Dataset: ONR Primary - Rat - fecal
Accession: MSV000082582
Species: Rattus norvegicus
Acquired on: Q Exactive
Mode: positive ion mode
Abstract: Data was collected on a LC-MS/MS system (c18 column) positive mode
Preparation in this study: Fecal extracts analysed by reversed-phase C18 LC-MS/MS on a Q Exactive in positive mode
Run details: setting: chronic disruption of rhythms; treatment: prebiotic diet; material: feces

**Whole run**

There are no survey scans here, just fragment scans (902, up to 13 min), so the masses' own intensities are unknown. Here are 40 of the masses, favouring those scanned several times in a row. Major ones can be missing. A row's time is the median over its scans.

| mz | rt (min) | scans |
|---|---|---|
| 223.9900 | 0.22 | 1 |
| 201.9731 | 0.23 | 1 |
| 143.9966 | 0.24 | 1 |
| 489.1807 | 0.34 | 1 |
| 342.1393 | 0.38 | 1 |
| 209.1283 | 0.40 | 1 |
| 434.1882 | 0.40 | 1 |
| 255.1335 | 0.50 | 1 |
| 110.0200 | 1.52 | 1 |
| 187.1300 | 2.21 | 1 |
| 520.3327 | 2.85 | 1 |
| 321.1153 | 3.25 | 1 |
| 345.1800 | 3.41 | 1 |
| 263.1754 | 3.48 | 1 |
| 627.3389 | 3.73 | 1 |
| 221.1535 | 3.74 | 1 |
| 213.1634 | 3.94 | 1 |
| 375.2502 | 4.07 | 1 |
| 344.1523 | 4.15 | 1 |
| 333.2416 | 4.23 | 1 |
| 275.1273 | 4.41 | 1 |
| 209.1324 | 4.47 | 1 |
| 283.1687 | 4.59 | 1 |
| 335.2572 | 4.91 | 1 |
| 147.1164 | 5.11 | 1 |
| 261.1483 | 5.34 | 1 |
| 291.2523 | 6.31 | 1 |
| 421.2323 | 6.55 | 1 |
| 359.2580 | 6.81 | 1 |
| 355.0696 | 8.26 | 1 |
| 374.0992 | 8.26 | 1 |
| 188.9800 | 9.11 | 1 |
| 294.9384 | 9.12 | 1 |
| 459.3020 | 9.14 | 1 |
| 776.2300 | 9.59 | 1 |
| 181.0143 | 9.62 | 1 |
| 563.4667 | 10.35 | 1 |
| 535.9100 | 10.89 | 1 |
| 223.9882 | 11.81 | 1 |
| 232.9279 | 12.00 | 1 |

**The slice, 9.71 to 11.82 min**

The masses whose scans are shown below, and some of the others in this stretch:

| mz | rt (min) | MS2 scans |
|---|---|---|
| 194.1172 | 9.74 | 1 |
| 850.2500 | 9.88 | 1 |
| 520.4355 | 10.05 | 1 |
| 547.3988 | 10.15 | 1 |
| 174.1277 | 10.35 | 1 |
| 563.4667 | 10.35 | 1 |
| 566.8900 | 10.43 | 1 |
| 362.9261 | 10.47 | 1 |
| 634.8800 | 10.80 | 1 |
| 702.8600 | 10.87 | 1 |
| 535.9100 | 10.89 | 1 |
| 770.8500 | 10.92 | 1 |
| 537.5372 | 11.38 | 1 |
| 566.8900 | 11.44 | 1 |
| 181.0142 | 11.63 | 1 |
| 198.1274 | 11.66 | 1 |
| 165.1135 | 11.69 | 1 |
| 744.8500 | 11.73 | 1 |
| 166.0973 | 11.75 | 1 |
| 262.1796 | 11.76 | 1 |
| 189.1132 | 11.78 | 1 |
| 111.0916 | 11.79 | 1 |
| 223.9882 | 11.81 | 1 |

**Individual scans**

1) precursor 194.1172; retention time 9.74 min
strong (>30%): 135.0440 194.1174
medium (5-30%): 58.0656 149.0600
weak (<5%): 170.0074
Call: Ion C11H16NO2+, likely [M+H]+ of C11H15NO2; structure open.
Peaks:
m/z 58.0656 C3H8N+ (loss of C8H8O2)
m/z 135.0440 C8H7O2+ (loss of C3H9N)
m/z 149.0600 C9H9O2+ (loss of C2H7N)
m/z 194.1174 precursor
Structure candidates for C11H15NO2 [M+H]+, most likely first:
1,3-Benzodioxolylbutanamine, CCC(N)Cc1ccc2c(c1)OCO2: 0.24
3-[[ethyl(methyl)amino]methyl]benzoic acid, CCN(C)Cc1cccc(C(=O)O)c1: 0.04
CNC(C)Cc1cccc(C(=O)O)c1 (in silico): 0.03
something else: 0.69

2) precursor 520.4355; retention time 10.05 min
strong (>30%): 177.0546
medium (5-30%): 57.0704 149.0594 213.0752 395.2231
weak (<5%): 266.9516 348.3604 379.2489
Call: Ion C32H58NO4+, likely [M+NH4]+ of C32H54O4; structure open.
Peaks:
m/z 57.0704 C4H9+
m/z 149.0594 C9H9O2+
m/z 177.0546 C10H9O3+

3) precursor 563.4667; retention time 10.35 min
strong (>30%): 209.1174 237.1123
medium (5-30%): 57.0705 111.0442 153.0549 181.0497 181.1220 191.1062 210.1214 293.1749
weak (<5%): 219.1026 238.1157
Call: Composition C35H63O5+; not identified further.
Peaks:
m/z 57.0705 C4H9+
m/z 111.0442 C6H7O2+
m/z 153.0549 C8H9O3+
m/z 181.0497 C9H9O4+
m/z 181.1220 C11H17O2+
m/z 191.1062 C12H15O2+
m/z 209.1174 C12H17O3+
m/z 237.1123 C13H17O4+
m/z 293.1749 C17H25O4+

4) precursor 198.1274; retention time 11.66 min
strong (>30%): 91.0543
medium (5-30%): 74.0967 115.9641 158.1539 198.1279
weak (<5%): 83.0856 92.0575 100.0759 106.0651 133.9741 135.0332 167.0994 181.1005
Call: Composition C14H16N+; not identified further. Likely class: Benzene and substituted derivatives.
Peaks:
m/z 91.0543 C7H7+ (loss of C7H9N)
m/z 181.1005 C14H13+ (loss of NH3)
m/z 198.1279 precursor

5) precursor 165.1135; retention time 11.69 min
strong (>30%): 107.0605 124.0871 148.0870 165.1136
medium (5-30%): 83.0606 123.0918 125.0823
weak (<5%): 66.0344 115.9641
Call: Composition C8H13N4+; not identified further.
Peaks:
m/z 66.0344 C4H4N+ (loss of C4H9N3)
m/z 83.0606 C4H7N2+ (loss of C4H6N2)
m/z 107.0605 C6H7N2+ (loss of C2H6N2)
m/z 123.0918 C7H11N2+ (loss of CH2N2)
m/z 124.0871 C6H10N3+ (loss of C2H3N)
m/z 125.0823 C5H9N4+ (loss of C3H4)
m/z 148.0870 C8H10N3+ (loss of NH3)
m/z 165.1136 precursor

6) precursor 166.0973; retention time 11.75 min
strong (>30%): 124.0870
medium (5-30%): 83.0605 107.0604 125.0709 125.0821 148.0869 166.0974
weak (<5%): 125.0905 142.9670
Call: Ion C8H12N3O+, likely [M+H]+ of C8H11N3O; structure open.
Peaks:
m/z 83.0605 C4H7N2+ (loss of C4H5NO)
m/z 107.0604 C6H7N2+ (loss of C2H5NO)
m/z 124.0870 C6H10N3+ (loss of C2H2O)
m/z 125.0709 C6H9N2O+ (loss of C2H3N)
m/z 148.0869 C8H10N3+ (loss of H2O)
m/z 166.0974 precursor
Structure candidates for C8H11N3O [M+H]+, most likely first:
N-(2,5-dimethylpyrimidin-4-yl)acetamide, CC(=O)Nc1nc(C)ncc1C (in silico): 0.09
CC(=O)Nc1cnc(C)nc1C (in silico): 0.04
CC(=O)Nc1nc(C)cnc1C (in silico): 0.04
something else: 0.83

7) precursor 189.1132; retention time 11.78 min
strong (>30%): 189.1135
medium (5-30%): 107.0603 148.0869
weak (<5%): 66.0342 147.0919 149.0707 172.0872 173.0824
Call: Composition C10H13N4+; not identified further.
Peaks:
m/z 66.0342 C4H4N+ (loss of C6H9N3)
m/z 107.0603 C6H7N2+ (loss of C4H6N2)
m/z 148.0869 C8H10N3+ (loss of C2H3N)
m/z 172.0872 C10H10N3+ (loss of NH3)
m/z 173.0824 C9H9N4+ (loss of CH4)
m/z 189.1135 precursor

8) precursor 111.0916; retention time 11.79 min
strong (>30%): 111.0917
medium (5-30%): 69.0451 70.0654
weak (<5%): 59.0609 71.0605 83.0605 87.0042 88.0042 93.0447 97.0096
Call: Composition C6H11N2+; not identified further.
Peaks:
m/z 59.0609 C2H7N2+ (loss of C4H4)
m/z 69.0451 C3H5N2+ (loss of C3H6)
m/z 70.0654 C4H8N+ (loss of C2H3N)
m/z 71.0605 C3H7N2+ (loss of C3H4)
m/z 83.0605 C4H7N2+ (loss of C2H4)
m/z 111.0917 precursor

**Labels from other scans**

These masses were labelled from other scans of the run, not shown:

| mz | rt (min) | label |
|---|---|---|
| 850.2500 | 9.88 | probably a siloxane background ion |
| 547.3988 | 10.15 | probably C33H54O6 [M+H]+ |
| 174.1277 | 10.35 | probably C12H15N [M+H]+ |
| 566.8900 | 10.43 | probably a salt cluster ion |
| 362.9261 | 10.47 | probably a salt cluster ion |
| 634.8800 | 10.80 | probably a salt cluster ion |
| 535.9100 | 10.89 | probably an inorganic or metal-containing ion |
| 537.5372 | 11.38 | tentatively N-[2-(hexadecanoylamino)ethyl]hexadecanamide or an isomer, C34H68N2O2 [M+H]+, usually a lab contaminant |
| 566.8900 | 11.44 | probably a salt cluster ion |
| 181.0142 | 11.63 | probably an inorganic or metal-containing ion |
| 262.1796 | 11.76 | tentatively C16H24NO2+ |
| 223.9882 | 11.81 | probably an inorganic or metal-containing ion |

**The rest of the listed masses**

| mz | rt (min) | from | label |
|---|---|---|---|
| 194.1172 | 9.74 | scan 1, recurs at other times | probably C11H15NO2 [M+H]+ (perhaps background, or a peak's tail) |
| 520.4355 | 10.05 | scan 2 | probably C32H54O4 [M+NH4]+ |
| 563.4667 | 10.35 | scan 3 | C35H63O5+ |
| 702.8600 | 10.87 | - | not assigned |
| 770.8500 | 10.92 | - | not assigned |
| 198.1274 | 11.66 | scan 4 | C14H16N+ |
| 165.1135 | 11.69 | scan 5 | C8H13N4+ |
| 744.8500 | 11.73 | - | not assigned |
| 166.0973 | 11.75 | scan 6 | probably C8H11N3O [M+H]+ |
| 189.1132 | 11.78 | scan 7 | C10H13N4+ |
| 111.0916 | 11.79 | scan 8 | C6H11N2+ |